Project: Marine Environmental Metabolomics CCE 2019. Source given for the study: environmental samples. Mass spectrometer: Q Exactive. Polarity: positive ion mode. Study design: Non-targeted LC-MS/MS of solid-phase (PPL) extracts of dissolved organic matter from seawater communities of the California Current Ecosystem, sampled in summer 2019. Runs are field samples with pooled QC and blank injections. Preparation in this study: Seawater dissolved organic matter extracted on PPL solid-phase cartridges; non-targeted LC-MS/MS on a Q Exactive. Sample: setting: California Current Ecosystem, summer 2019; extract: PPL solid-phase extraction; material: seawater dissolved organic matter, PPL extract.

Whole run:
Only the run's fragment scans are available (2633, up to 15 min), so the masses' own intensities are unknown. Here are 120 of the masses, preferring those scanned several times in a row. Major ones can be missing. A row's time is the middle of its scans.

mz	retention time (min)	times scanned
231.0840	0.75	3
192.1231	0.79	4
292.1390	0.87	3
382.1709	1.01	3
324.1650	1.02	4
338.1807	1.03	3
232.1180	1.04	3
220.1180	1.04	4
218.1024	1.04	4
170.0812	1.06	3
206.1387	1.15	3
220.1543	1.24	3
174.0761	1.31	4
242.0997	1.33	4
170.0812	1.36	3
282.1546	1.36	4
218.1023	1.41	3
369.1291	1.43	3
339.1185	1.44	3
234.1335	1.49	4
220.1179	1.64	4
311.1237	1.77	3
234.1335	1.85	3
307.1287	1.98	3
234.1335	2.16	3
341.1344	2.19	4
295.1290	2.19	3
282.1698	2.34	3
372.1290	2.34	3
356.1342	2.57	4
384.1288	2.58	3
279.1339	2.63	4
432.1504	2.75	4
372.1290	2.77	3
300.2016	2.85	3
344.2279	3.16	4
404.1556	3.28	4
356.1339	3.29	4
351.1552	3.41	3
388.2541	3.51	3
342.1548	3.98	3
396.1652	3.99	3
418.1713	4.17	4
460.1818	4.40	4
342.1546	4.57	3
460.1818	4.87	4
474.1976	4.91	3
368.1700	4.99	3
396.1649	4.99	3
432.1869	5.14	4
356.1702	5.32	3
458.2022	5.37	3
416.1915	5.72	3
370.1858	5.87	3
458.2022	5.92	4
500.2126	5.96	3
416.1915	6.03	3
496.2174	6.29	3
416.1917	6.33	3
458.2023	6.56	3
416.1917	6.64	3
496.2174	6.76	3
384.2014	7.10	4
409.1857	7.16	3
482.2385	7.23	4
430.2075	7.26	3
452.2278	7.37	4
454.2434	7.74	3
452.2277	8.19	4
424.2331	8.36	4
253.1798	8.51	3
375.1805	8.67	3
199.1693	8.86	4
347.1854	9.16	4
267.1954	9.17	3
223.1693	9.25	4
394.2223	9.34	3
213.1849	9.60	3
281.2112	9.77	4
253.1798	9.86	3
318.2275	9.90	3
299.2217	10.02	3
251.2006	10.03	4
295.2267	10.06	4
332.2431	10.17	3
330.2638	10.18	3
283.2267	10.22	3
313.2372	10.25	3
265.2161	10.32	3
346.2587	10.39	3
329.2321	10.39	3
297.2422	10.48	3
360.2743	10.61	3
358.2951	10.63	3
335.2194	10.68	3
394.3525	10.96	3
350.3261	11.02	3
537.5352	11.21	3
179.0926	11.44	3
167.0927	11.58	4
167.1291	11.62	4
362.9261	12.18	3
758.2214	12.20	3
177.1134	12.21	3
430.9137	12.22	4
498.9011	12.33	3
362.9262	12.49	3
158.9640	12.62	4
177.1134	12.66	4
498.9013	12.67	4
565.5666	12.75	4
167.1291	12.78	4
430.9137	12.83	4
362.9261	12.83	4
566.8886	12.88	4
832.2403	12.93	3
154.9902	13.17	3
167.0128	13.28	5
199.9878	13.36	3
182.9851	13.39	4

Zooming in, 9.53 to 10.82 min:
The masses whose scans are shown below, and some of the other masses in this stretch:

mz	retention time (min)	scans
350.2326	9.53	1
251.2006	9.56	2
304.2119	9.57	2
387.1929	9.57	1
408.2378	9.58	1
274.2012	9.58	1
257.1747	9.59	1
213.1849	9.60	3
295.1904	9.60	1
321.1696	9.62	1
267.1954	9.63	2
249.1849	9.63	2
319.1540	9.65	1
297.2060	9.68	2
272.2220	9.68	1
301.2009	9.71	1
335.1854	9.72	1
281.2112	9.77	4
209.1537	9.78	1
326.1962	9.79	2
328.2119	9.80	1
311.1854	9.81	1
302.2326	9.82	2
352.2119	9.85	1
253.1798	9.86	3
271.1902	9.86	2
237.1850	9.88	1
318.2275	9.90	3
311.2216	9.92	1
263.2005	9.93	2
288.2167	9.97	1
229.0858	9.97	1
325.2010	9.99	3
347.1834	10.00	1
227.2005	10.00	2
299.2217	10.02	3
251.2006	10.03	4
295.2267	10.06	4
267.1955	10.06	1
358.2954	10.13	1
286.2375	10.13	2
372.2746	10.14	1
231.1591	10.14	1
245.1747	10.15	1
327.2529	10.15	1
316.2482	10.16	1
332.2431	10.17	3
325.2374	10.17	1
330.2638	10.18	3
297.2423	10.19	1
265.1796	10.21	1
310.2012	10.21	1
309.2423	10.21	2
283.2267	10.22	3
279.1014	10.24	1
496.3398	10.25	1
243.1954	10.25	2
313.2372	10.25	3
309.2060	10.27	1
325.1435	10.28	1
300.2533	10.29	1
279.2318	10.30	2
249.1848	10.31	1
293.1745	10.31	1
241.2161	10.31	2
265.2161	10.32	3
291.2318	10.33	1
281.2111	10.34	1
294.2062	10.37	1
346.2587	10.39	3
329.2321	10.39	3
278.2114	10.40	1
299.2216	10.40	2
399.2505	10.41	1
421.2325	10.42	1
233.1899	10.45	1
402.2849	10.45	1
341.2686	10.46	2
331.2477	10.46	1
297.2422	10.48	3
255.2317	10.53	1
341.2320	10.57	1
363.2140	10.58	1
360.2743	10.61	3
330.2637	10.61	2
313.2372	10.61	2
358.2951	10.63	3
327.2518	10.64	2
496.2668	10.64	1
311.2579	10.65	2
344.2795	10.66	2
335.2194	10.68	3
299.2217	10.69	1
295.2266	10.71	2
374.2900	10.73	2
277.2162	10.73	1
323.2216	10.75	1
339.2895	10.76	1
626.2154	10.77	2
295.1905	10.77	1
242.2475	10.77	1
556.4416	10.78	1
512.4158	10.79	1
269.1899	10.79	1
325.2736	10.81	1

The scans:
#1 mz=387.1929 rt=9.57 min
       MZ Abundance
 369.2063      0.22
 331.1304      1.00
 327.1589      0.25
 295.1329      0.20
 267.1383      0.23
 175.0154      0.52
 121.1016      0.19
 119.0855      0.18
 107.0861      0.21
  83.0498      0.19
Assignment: Best ion formula, uncertain: C21H32KO4+.
Peak assignments: m/z 83.0498 C5H7O+; m/z 107.0861 C8H11+; m/z 119.0855 C9H11+; m/z 121.1016 C9H13+; m/z 175.0154 C8H8KO2+

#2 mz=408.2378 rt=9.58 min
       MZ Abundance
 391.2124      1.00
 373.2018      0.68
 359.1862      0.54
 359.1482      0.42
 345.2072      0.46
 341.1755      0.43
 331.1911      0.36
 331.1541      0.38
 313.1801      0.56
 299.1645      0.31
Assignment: Tentatively COc1c(C(C)C)c(O)c(O)c2c1C(OC)C1OC(=O)C23CCCC(C)(C)C13 or a related isomer (C22H30O6, [M+NH4]+).
Peak assignments: m/z 299.1645 C19H23O3+; m/z 313.1801 C20H25O3+; m/z 331.1911 C20H27O4+; m/z 341.1755 C21H25O4+; m/z 345.2072 C21H29O4+; m/z 359.1862 C21H27O5+; m/z 373.2018 C22H29O5+; m/z 391.2124 C22H31O6+

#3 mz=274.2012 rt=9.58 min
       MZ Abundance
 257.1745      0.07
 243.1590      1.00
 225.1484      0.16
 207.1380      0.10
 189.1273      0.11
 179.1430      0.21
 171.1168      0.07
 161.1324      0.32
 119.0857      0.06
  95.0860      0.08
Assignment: Ion C14H28NO4+, likely [M+NH4]+ of C14H24O4; structure open.
Peak assignments: m/z 95.0860 C7H11+; m/z 119.0857 C9H11+; m/z 161.1324 C12H17+; m/z 171.1168 C13H15+; m/z 179.1430 C12H19O+; m/z 189.1273 C13H17O+; m/z 207.1380 C13H19O2+; m/z 225.1484 C13H21O3+; m/z 243.1590 C13H23O4+

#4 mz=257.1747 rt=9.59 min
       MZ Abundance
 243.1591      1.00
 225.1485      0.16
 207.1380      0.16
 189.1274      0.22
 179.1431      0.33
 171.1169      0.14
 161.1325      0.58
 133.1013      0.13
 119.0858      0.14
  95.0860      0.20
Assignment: Comes out with scan 3, and the two masses fit one molecule, C14H24O4, as [M+NH4]+ there and [M+H]+ here. A weak lead: FA 13:2;O2 methyl ester, C14H24O4, [M+H]+.
Peak assignments: m/z 95.0860 C7H11+; m/z 119.0858 C9H11+; m/z 133.1013 C10H13+; m/z 161.1325 C12H17+; m/z 171.1169 C13H15+; m/z 179.1431 C12H19O+; m/z 189.1274 C13H17O+; m/z 207.1380 C13H19O2+; m/z 225.1485 C13H21O3+; m/z 243.1591 C13H23O4+

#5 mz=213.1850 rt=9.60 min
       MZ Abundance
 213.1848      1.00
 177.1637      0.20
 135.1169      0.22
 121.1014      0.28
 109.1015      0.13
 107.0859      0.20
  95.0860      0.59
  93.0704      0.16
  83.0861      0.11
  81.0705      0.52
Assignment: Ion C13H25O2+, likely [M+H]+ of C13H24O2; structure open.
Peak assignments: m/z 81.0705 C6H9+; m/z 83.0861 C6H11+; m/z 93.0704 C7H9+; m/z 95.0860 C7H11+; m/z 107.0859 C8H11+; m/z 109.1015 C8H13+; m/z 135.1169 C10H15+; m/z 177.1637 C13H21+; m/z 213.1848 C13H25O2+ precursor

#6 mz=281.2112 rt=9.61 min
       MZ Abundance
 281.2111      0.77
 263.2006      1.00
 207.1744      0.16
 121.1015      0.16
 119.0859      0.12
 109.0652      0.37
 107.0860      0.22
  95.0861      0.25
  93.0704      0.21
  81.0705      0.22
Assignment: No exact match. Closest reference: FA 18:2;O3 ([M+H-2H2O]+ 293.2111), shifted by -12.0000 (-C). Ion formula C17H29O3+. The link is tentative.
Peak assignments: m/z 81.0705 C6H9+; m/z 93.0704 C7H9+; m/z 95.0861 C7H11+; m/z 107.0860 C8H11+; m/z 109.0652 C7H9O+; m/z 119.0859 C9H11+; m/z 121.1015 C9H13+; m/z 263.2006 C17H27O2+; m/z 281.2111 C17H29O3+ precursor

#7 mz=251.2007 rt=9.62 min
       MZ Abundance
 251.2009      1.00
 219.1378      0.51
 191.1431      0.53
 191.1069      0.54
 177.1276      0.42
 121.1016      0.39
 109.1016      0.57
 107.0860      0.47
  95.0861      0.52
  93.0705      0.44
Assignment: The ion is C16H27O2+.
Peak assignments: m/z 93.0705 C7H9+; m/z 95.0861 C7H11+; m/z 107.0860 C8H11+; m/z 109.1016 C8H13+; m/z 121.1016 C9H13+; m/z 177.1276 C12H17O+; m/z 191.1431 C13H19O+; m/z 251.2009 C16H27O2+ precursor

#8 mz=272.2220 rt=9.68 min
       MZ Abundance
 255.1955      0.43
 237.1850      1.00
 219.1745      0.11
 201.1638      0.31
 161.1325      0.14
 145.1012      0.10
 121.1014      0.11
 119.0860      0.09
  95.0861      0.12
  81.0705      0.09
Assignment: Ion C15H30NO3+, likely [M+NH4]+ of C15H26O3; structure open.
Peak assignments: m/z 81.0705 C6H9+; m/z 95.0861 C7H11+; m/z 119.0860 C9H11+; m/z 121.1014 C9H13+; m/z 145.1012 C11H13+; m/z 161.1325 C12H17+; m/z 201.1638 C15H21+; m/z 219.1745 C15H23O+; m/z 237.1850 C15H25O2+; m/z 255.1955 C15H27O3+

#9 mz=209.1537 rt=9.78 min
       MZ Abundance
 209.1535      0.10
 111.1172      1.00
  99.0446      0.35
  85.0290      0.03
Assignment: The ion is C13H21O2+.
Peak assignments: m/z 99.0446 C5H7O2+; m/z 111.1172 C8H15+; m/z 209.1535 C13H21O2+ precursor

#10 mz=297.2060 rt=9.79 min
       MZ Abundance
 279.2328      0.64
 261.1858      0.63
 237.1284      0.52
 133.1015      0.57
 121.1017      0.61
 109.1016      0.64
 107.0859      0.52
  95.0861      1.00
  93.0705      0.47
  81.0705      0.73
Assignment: The ion is C17H29O4+.
Structure candidates for C17H28O4 [M+H]+, most likely first: Albocycline K3, CC1=CC=CC(C)(O)CCC(=O)OC(C)C(C)CCC1O (0.06); 5,6-Dihydrocineromycin B, CC1=CCCC(C)C(C)OC(=O)C=CC(C)(O)CCC1O (0.05); CC1=CCCC(C)C(C)OC(=O)CC(O)C(C)=CCC1O (0.05); none of these (0.84)
Peak assignments: m/z 81.0705 C6H9+; m/z 93.0705 C7H9+; m/z 95.0861 C7H11+; m/z 107.0859 C8H11+; m/z 109.1016 C8H13+; m/z 121.1017 C9H13+; m/z 133.1015 C10H13+; m/z 261.1858 C17H25O2+

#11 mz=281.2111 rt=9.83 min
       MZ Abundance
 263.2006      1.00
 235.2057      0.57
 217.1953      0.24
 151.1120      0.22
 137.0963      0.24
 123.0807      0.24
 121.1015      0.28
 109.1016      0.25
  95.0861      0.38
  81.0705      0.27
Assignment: The ion is C17H29O3+.
Peak assignments: m/z 81.0705 C6H9+; m/z 95.0861 C7H11+; m/z 109.1016 C8H13+; m/z 121.1015 C9H13+; m/z 123.0807 C8H11O+; m/z 137.0963 C9H13O+; m/z 151.1120 C10H15O+; m/z 217.1953 C16H25+; m/z 235.2057 C16H27O+; m/z 263.2006 C17H27O2+

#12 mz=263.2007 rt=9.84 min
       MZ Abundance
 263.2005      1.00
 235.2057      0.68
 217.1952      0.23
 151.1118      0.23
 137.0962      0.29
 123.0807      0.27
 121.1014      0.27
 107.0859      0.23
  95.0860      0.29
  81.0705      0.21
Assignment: The ion is C17H27O2+.
Peak assignments: m/z 81.0705 C6H9+; m/z 95.0860 C7H11+; m/z 107.0859 C8H11+; m/z 121.1014 C9H13+; m/z 123.0807 C8H11O+; m/z 137.0962 C9H13O+; m/z 151.1118 C10H15O+; m/z 217.1952 C16H25+; m/z 235.2057 C16H27O+; m/z 263.2005 C17H27O2+ precursor

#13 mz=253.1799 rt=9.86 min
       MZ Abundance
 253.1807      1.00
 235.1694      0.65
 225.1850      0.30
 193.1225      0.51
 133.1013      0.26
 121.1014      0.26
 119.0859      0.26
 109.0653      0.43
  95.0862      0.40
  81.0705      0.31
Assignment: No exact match. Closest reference: 5-hydroxyculmorin, CC1(C)C(O)CCC2(C)C3C(O)CC2(C)C(O)C31 ([M+H-H2O]+ 237.1849), shifted by +15.9949 (+O). That gives C15H25O3+. Treat the relationship as a lead only.
Peak assignments: m/z 81.0705 C6H9+; m/z 95.0862 C7H11+; m/z 109.0653 C7H9O+; m/z 119.0859 C9H11+; m/z 121.1014 C9H13+; m/z 133.1013 C10H13+; m/z 235.1694 C15H23O2+; m/z 253.1807 C15H25O3+ precursor

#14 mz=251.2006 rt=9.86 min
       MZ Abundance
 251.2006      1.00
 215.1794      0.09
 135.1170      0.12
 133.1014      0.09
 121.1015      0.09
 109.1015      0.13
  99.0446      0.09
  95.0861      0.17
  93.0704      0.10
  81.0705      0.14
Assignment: The ion is C16H27O2+.
Peak assignments: m/z 81.0705 C6H9+; m/z 93.0704 C7H9+; m/z 95.0861 C7H11+; m/z 99.0446 C5H7O2+; m/z 109.1015 C8H13+; m/z 121.1015 C9H13+; m/z 133.1014 C10H13+; m/z 135.1170 C10H15+; m/z 215.1794 C16H23+; m/z 251.2006 C16H27O2+ precursor

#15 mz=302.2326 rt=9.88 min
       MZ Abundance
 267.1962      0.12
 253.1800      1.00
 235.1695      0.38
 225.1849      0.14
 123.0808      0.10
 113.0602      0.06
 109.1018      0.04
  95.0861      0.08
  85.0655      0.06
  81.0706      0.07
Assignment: The ion is C16H32NO4+.
Peak assignments: m/z 81.0706 C6H9+; m/z 85.0655 C5H9O+; m/z 95.0861 C7H11+; m/z 109.1018 C8H13+; m/z 113.0602 C6H9O2+; m/z 123.0808 C8H11O+; m/z 225.1849 C14H25O2+; m/z 235.1695 C15H23O2+; m/z 253.1800 C15H25O3+; m/z 267.1962 C16H27O3+

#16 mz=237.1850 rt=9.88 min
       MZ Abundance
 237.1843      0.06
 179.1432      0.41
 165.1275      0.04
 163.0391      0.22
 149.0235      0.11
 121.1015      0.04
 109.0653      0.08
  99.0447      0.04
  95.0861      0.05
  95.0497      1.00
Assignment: The ion is C15H25O2+.
Peak assignments: m/z 95.0497 C6H7O+; m/z 95.0861 C7H11+; m/z 99.0447 C5H7O2+; m/z 109.0653 C7H9O+; m/z 179.1432 C12H19O+; m/z 237.1843 C15H25O2+ precursor

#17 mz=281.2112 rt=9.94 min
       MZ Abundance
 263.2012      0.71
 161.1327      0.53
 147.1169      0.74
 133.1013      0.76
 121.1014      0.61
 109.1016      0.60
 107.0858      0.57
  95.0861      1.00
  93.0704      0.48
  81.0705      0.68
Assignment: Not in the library, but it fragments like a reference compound (CC1=C(CO)C2(C)CCCC(C)(C)C2C(=O)C1) offset by +44.0262 = +C2H4O. Ion C17H29O3+, neutral C17H28O3. Treat the relationship as a lead only.
Peak assignments: m/z 81.0705 C6H9+; m/z 93.0704 C7H9+; m/z 95.0861 C7H11+; m/z 107.0858 C8H11+; m/z 109.1016 C8H13+; m/z 121.1014 C9H13+; m/z 133.1013 C10H13+; m/z 147.1169 C11H15+; m/z 161.1327 C12H17+; m/z 263.2012 C17H27O2+

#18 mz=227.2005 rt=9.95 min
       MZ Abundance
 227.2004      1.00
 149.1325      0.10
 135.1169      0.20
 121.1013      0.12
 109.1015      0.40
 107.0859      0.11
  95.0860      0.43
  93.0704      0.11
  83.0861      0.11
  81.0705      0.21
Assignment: Ion C14H27O2+, likely [M+H]+ of C14H26O2; structure open.
Structure candidates for C14H26O2 [M+H]+, most likely first: 14-hydroxytetradec-9-en-2-one, CC(=O)CCCCCCC=CCCCCO (0.14); none of these (0.86)
Peak assignments: m/z 81.0705 C6H9+; m/z 83.0861 C6H11+; m/z 93.0704 C7H9+; m/z 95.0860 C7H11+; m/z 107.0859 C8H11+; m/z 109.1015 C8H13+; m/z 121.1013 C9H13+; m/z 149.1325 C11H17+; m/z 227.2004 C14H27O2+ precursor

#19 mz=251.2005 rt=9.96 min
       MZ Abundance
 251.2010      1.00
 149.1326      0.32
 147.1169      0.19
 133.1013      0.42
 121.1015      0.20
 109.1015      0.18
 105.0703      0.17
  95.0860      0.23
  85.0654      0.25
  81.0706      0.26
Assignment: The ion is C16H27O2+.
Peak assignments: m/z 81.0706 C6H9+; m/z 85.0654 C5H9O+; m/z 95.0860 C7H11+; m/z 105.0703 C8H9+; m/z 109.1015 C8H13+; m/z 121.1015 C9H13+; m/z 133.1013 C10H13+; m/z 147.1169 C11H15+; m/z 149.1326 C11H17+; m/z 251.2010 C16H27O2+ precursor

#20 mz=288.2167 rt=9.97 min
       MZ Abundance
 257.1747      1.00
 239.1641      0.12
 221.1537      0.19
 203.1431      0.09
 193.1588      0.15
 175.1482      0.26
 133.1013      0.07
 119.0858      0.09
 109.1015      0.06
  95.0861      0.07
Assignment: Ion C15H30NO4+, likely [M+NH4]+ of C15H26O4; structure open.
Peak assignments: m/z 95.0861 C7H11+; m/z 109.1015 C8H13+; m/z 119.0858 C9H11+; m/z 133.1013 C10H13+; m/z 175.1482 C13H19+; m/z 193.1588 C13H21O+; m/z 203.1431 C14H19O+; m/z 221.1537 C14H21O2+; m/z 239.1641 C14H23O3+; m/z 257.1747 C14H25O4+

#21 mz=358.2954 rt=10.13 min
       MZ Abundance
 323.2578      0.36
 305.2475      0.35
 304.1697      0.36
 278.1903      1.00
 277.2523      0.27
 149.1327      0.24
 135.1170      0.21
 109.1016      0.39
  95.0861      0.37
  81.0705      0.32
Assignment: Ion C20H40NO4+, likely [M+NH4]+ of C20H36O4; structure open.
Peak assignments: m/z 81.0705 C6H9+; m/z 95.0861 C7H11+; m/z 109.1016 C8H13+; m/z 135.1170 C10H15+; m/z 149.1327 C11H17+

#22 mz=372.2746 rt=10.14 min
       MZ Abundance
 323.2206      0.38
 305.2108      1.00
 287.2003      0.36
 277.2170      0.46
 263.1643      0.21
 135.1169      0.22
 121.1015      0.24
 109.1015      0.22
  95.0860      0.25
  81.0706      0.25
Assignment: Ion C20H38NO5+, likely [M+NH4]+ of C20H34O5; structure open.
Peak assignments: m/z 81.0706 C6H9+; m/z 95.0860 C7H11+; m/z 109.1015 C8H13+; m/z 121.1015 C9H13+; m/z 135.1169 C10H15+; m/z 277.2170 C18H29O2+

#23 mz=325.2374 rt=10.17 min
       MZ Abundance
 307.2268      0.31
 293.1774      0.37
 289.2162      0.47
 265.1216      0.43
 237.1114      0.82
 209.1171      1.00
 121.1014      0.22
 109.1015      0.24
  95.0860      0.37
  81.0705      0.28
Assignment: Ion C19H33O4+, likely [M+H]+ of C19H32O4; structure open.
Peak assignments: m/z 81.0705 C6H9+; m/z 95.0860 C7H11+; m/z 109.1015 C8H13+; m/z 121.1014 C9H13+; m/z 209.1171 C12H17O3+

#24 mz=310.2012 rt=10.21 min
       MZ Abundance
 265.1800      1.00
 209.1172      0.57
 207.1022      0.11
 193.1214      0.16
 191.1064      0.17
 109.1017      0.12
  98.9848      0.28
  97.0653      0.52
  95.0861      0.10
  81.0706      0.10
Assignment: Ion C17H28NO4+, likely [M+NH4]+ of C17H24O4; structure open.
Peak assignments: m/z 81.0706 C6H9+; m/z 95.0861 C7H11+; m/z 97.0653 C6H9O+; m/z 109.1017 C8H13+; m/z 191.1064 C12H15O2+; m/z 207.1022 C12H15O3+; m/z 209.1172 C12H17O3+; m/z 265.1800 C16H25O3+

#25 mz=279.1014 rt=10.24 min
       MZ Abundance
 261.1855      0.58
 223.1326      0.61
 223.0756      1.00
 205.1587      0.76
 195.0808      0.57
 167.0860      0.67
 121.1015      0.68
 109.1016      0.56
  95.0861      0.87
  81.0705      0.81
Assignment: Best ion formula, uncertain: C18H15O3+.

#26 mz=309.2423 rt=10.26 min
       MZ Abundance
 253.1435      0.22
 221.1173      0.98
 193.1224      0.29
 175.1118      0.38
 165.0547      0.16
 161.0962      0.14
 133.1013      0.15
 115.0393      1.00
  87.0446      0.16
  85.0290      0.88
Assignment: Best ion formula, uncertain: C19H33O3+.
Peak assignments: m/z 85.0290 C4H5O2+; m/z 87.0446 C4H7O2+; m/z 115.0393 C5H7O3+; m/z 133.1013 C10H13+; m/z 161.0962 C11H13O+; m/z 193.1224 C12H17O2+

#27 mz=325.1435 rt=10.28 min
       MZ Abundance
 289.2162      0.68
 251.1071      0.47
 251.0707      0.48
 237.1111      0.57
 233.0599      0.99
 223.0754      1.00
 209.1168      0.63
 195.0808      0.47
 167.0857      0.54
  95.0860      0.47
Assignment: Best ion formula, uncertain: C20H21O4+.
Peak assignments: m/z 95.0860 C7H11+; m/z 167.0857 C13H11+; m/z 195.0808 C14H11O+; m/z 223.0754 C15H11O2+; m/z 251.0707 C16H11O3+; m/z 251.1071 C17H15O2+

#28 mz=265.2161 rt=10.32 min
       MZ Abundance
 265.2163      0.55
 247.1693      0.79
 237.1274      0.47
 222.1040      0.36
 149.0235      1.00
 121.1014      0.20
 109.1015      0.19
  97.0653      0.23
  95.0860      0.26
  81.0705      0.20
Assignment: The ion is C17H29O2+.

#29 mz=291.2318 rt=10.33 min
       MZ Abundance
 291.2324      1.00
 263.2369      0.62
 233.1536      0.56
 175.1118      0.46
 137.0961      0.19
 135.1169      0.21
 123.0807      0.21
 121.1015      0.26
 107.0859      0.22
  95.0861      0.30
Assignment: Ion C19H31O2+, likely [M+H]+ of C19H30O2; structure open.
Peak assignments: m/z 95.0861 C7H11+; m/z 107.0859 C8H11+; m/z 121.1015 C9H13+; m/z 123.0807 C8H11O+; m/z 135.1169 C10H15+; m/z 137.0961 C9H13O+; m/z 175.1118 C12H15O+; m/z 233.1536 C15H21O2+; m/z 263.2369 C18H31O+; m/z 291.2324 C19H31O2+ precursor

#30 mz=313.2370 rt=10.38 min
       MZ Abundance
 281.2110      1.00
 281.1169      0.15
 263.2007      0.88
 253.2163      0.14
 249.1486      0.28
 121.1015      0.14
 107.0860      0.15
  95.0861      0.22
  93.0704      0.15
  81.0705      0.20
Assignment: The ion is C18H33O4+.
Peak assignments: m/z 81.0705 C6H9+; m/z 93.0704 C7H9+; m/z 95.0861 C7H11+; m/z 107.0860 C8H11+; m/z 121.1015 C9H13+; m/z 253.2163 C16H29O2+; m/z 263.2007 C17H27O2+

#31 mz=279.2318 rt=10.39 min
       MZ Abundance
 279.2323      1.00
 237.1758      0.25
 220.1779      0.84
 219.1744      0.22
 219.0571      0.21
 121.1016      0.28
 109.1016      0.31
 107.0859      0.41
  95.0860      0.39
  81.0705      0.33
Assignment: The ion is C18H31O2+.
Peak assignments: m/z 81.0705 C6H9+; m/z 95.0860 C7H11+; m/z 107.0859 C8H11+; m/z 109.1016 C8H13+; m/z 121.1016 C9H13+; m/z 219.1744 C15H23O+; m/z 279.2323 C18H31O2+ precursor

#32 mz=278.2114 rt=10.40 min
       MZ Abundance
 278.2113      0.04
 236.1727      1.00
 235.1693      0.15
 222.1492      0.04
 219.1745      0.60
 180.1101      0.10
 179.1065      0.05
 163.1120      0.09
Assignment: Best ion formula, uncertain: C17H28NO2+.

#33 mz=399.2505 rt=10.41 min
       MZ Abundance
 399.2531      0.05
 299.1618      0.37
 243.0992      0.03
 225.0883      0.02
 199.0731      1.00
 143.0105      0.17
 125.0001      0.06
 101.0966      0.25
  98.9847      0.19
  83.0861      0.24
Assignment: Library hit: Tri(butoxyethyl)phosphate; C18H39O7P; [M+H]+; CCCCOCCOP(=O)(OCCOCCCC)OCCOCCCC.
Peak assignments: m/z 83.0861 C6H11+; m/z 98.9847 H4O4P+; m/z 101.0966 C6H13O+ from *CCOCCCC; m/z 125.0001 C2H6O4P+; m/z 143.0105 C2H8O5P+; m/z 199.0731 C6H16O5P+; m/z 243.0992 C8H20O6P+; m/z 399.2531 C18H40O7P+ precursor

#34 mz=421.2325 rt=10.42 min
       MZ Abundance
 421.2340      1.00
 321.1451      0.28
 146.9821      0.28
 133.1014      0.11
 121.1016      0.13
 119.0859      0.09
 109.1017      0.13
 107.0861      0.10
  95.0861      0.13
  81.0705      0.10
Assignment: Elutes with scan 33, and the two masses fit one molecule, C18H39O7P, as [M+H]+ there and [M+Na]+ here. [M+Na]+ of C18H39O7P, probably Tri(butoxyethyl)phosphate, CCCCOCCOP(=O)(OCCOCCCC)OCCOCCCC. A better scan would help confirm this.
Structure candidates for C18H39O7P [M+Na]+, most likely first: Tri(butoxyethyl)phosphate, CCCCOCCOP(=O)(OCCOCCCC)OCCOCCCC (0.77); tris[2-(2-methylpropoxy)ethyl] phosphate, CC(C)COCCOP(=O)(OCCOCC(C)C)OCCOCC(C)C (0.04); none of these (0.19)
Peak assignments: m/z 81.0705 C6H9+; m/z 95.0861 C7H11+; m/z 107.0861 C8H11+; m/z 109.1017 C8H13+; m/z 119.0859 C9H11+; m/z 121.1016 C9H13+; m/z 133.1014 C10H13+; m/z 146.9821 C2H5NaO4P+; m/z 321.1451 C12H27NaO6P+; m/z 421.2340 C18H39NaO7P+ precursor

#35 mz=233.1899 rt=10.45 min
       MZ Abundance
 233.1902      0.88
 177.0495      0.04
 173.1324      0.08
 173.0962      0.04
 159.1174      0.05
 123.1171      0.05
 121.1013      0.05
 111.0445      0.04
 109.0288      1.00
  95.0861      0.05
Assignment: The ion is C16H25O+.

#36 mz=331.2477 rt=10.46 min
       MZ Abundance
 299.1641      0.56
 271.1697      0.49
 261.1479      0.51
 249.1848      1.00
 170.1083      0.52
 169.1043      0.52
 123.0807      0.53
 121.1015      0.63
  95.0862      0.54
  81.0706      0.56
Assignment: Best ion formula, uncertain: C18H35O5+.
Peak assignments: m/z 81.0706 C6H9+; m/z 95.0862 C7H11+; m/z 121.1015 C9H13+; m/z 123.0807 C8H11O+

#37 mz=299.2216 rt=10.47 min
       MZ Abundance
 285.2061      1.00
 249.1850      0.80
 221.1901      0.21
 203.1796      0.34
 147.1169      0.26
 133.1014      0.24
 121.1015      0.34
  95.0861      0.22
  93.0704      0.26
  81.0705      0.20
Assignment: A weak lead: FA 16:2;O2 methyl ester, C17H30O4, [M+H]+.
Peak assignments: m/z 81.0705 C6H9+; m/z 93.0704 C7H9+; m/z 95.0861 C7H11+; m/z 121.1015 C9H13+; m/z 133.1014 C10H13+; m/z 147.1169 C11H15+; m/z 203.1796 C15H23+; m/z 221.1901 C15H25O+; m/z 249.1850 C16H25O2+; m/z 285.2061 C16H29O4+

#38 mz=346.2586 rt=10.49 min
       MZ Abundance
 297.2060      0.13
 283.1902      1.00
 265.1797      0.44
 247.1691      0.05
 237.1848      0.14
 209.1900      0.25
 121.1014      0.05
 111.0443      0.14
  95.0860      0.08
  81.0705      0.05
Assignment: Ion C18H36NO5+, likely [M+NH4]+ of C18H32O5; structure open.

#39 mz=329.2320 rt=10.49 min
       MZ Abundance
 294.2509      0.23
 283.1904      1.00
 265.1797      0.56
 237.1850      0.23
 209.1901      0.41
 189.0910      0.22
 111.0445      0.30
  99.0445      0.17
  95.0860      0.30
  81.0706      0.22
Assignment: Appears at about the same time as scan 38, and together they fit one molecule, C18H32O5, as [M+NH4]+ there and [M+H]+ here. The ion is then C18H33O5+.
Peak assignments: m/z 81.0706 C6H9+; m/z 95.0860 C7H11+; m/z 99.0445 C5H7O2+; m/z 111.0445 C6H7O2+; m/z 209.1901 C14H25O+; m/z 237.1850 C15H25O2+; m/z 283.1904 C16H27O4+

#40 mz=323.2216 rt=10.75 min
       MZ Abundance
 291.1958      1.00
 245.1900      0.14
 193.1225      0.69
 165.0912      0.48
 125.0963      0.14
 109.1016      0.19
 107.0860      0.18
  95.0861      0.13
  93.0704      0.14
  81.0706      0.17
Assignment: The ion is C19H31O4+.
Peak assignments: m/z 81.0706 C6H9+; m/z 93.0704 C7H9+; m/z 95.0861 C7H11+; m/z 107.0860 C8H11+; m/z 109.1016 C8H13+; m/z 125.0963 C8H13O+; m/z 165.0912 C10H13O2+; m/z 193.1225 C12H17O2+; m/z 245.1900 C17H25O+; m/z 291.1958 C18H27O3+

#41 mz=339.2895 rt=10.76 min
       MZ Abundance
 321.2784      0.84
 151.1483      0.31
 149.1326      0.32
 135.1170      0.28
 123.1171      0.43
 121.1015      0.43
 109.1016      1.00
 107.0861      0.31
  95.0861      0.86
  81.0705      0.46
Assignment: The ion is C21H39O3+.
Peak assignments: m/z 81.0705 C6H9+; m/z 95.0861 C7H11+; m/z 107.0861 C8H11+; m/z 109.1016 C8H13+; m/z 121.1015 C9H13+; m/z 123.1171 C9H15+; m/z 135.1170 C10H15+; m/z 149.1326 C11H17+; m/z 151.1483 C11H19+

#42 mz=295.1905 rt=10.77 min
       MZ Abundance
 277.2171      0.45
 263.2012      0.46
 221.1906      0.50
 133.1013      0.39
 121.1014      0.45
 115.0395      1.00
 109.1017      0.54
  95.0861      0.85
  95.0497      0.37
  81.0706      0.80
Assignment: The ion is C17H27O4+.
Peak assignments: m/z 81.0706 C6H9+; m/z 95.0497 C6H7O+; m/z 95.0861 C7H11+; m/z 109.1017 C8H13+; m/z 115.0395 C5H7O3+; m/z 121.1014 C9H13+; m/z 133.1013 C10H13+; m/z 221.1906 C15H25O+

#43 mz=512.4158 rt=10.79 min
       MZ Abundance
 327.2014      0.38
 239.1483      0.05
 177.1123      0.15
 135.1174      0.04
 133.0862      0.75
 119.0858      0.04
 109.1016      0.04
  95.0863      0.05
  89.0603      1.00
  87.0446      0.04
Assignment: Ion C26H58NO8+, likely [M+NH4]+ of C26H54O8; structure open.
Peak assignments: m/z 89.0603 C4H9O2+; m/z 95.0863 C7H11+; m/z 109.1016 C8H13+; m/z 133.0862 C6H13O3+; m/z 177.1123 C8H17O4+

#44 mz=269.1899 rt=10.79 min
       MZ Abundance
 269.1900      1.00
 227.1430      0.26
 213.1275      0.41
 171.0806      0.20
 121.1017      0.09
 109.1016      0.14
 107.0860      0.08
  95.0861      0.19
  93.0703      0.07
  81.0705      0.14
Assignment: The ion is C19H25O+.
Structure candidates for C19H24O [M+H]+, most likely first: CC1CCCC2(C)C1=CC(=O)c1cc(C(C)C)ccc12 (0.10); none of these (0.90)
Peak assignments: m/z 81.0705 C6H9+; m/z 93.0703 C7H9+; m/z 95.0861 C7H11+; m/z 107.0860 C8H11+; m/z 109.1016 C8H13+; m/z 121.1017 C9H13+; m/z 171.0806 C12H11O+; m/z 213.1275 C15H17O+; m/z 227.1430 C16H19O+; m/z 269.1900 C19H25O+ precursor

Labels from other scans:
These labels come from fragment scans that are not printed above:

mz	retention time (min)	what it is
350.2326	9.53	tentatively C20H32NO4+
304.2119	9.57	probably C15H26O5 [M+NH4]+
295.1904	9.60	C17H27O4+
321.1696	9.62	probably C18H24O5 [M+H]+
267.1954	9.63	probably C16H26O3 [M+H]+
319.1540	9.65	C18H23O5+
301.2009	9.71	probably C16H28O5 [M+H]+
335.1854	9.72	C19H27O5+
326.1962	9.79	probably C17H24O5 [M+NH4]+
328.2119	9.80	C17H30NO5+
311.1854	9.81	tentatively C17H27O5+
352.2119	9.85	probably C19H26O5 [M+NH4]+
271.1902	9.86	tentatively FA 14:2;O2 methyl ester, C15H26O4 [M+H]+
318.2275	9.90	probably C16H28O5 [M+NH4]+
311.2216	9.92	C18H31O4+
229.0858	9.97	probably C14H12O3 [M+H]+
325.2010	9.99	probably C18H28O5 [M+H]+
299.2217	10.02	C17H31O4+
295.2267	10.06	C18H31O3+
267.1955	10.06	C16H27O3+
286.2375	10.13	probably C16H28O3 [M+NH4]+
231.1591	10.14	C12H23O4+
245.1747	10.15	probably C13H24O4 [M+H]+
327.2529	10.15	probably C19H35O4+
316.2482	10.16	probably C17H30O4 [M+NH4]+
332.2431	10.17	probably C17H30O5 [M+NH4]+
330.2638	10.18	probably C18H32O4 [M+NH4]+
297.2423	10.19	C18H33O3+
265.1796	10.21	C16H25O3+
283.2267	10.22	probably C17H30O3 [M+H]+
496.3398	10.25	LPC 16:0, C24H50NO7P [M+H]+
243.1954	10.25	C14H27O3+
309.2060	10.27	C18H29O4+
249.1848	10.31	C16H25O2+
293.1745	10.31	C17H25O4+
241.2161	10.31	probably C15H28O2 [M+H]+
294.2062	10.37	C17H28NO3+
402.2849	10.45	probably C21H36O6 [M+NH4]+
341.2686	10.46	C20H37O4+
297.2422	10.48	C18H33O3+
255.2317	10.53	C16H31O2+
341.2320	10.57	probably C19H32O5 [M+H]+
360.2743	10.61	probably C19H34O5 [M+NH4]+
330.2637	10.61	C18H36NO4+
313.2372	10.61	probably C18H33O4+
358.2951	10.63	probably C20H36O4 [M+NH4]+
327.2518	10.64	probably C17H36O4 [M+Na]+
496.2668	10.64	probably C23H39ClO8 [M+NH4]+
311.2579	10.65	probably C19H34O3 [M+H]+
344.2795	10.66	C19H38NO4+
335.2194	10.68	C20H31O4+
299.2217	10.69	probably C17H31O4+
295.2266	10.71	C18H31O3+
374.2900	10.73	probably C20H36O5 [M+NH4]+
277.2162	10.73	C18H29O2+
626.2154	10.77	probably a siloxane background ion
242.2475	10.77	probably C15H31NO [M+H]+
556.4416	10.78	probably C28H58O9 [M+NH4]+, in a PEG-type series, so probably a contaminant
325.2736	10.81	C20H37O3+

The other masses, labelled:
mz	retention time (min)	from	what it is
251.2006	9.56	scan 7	C16H27O2+
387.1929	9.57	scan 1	tentatively C21H32KO4+
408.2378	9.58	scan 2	tentatively COc1c(C(C)C)c(O)c(O)c2c1C(OC)C1OC(=O)C23CCCC(C)(C)C13 or an isomer, C22H30O6 [M+NH4]+
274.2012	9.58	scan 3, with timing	probably [M+NH4]+ of the molecule that gives 257.1747 (tentatively FA 13:2;O2 methyl ester)
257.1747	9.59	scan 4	tentatively FA 13:2;O2 methyl ester, C14H24O4 [M+H]+
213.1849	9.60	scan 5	probably C13H24O2 [M+H]+
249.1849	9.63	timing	probably [M+H-H2O]+ of the molecule that gives 267.1954 (C16H26O3)
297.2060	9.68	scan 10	C17H29O4+
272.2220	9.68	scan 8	probably C15H26O3 [M+NH4]+
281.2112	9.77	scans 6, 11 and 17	C17H29O3+
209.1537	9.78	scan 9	C13H21O2+
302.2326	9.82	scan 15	C16H32NO4+
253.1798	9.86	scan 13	C15H25O3+
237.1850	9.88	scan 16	C15H25O2+
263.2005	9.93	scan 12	C17H27O2+
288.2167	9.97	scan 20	probably C15H26O4 [M+NH4]+
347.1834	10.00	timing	probably [M+Na]+ of the molecule that gives 325.2010 (C18H28O5)
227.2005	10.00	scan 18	probably C14H26O2 [M+H]+
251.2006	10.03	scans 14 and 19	C16H27O2+
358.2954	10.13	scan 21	probably C20H36O4 [M+NH4]+
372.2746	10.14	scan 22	probably C20H34O5 [M+NH4]+
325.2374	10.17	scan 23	probably C19H32O4 [M+H]+
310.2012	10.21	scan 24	probably C17H24O4 [M+NH4]+
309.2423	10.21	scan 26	tentatively C19H33O3+
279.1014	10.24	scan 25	tentatively C18H15O3+
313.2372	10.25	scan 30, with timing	probably [M+H]+ of the molecule that gives 330.2638 (C18H32O4)
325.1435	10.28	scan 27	tentatively C20H21O4+
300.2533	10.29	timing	probably [M+NH4]+ of the molecule that gives 283.2267 (C17H30O3)
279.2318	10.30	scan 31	C18H31O2+
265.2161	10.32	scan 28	probably C17H29O2+
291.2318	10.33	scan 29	probably C19H30O2 [M+H]+
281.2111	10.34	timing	probably [M+H-H2O]+ of the molecule that gives 299.2216 (tentatively FA 16:2;O2 methyl ester)
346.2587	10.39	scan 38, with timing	probably [M+NH4]+ of the molecule that gives 329.2321 (C18H32O5)
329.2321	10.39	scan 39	probably C18H32O5 [M+H]+
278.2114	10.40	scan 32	tentatively C17H28NO2+
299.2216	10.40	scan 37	tentatively FA 16:2;O2 methyl ester, C17H30O4 [M+H]+
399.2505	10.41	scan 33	putatively Tri(butoxyethyl)phosphate, C18H39O7P [M+H]+, usually a lab contaminant
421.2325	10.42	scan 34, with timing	probably [M+Na]+ of the molecule that gives 399.2505 (putatively Tri(butoxyethyl)phosphate), usually a lab contaminant
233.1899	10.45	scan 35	probably C16H25O+
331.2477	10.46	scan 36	tentatively C18H35O5+
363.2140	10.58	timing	probably [M+Na]+ of the molecule that gives 341.2320 (C19H32O5)
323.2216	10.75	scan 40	C19H31O4+
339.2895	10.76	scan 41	C21H39O3+
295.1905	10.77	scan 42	C17H27O4+
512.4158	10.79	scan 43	probably C26H54O8 [M+NH4]+, in a PEG-type series, so probably a contaminant
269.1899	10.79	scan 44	C19H25O+

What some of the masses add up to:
- At 9.59 min, 2 masses probably come from one molecule, tentatively FA 13:2;O2 methyl ester (C14H24O4): 257.1747 [M+H]+ and 274.2012 [M+NH4]+.
- At 9.63 min, 2 masses probably come from one molecule, C16H26O3: 267.1954 [M+H]+ and 249.1849 [M+H-H2O]+.
- At 9.99 min, 2 masses probably come from one molecule, C18H28O5: 325.2010 [M+H]+ and 347.1834 [M+Na]+.
- At 10.18 min, 2 masses probably come from one molecule, C18H32O4: 330.2638 [M+NH4]+ and 313.2372 [M+H]+.
- At 10.22 min, 2 masses probably come from one molecule, C17H30O3: 283.2267 [M+H]+ and 300.2533 [M+NH4]+.
- At 10.39 min, 2 masses probably come from one molecule, C18H32O5: 329.2321 [M+H]+ and 346.2587 [M+NH4]+.
- At 10.40 min, 2 masses probably come from one molecule, tentatively FA 16:2;O2 methyl ester (C17H30O4): 299.2216 [M+H]+ and 281.2111 [M+H-H2O]+.
- At 10.41 min, 2 masses probably come from one molecule, putatively Tri(butoxyethyl)phosphate (C18H39O7P), usually a lab contaminant: 399.2505 [M+H]+ and 421.2325 [M+Na]+.
- At 10.57 min, 2 masses probably come from one molecule, C19H32O5: 341.2320 [M+H]+ and 363.2140 [M+Na]+.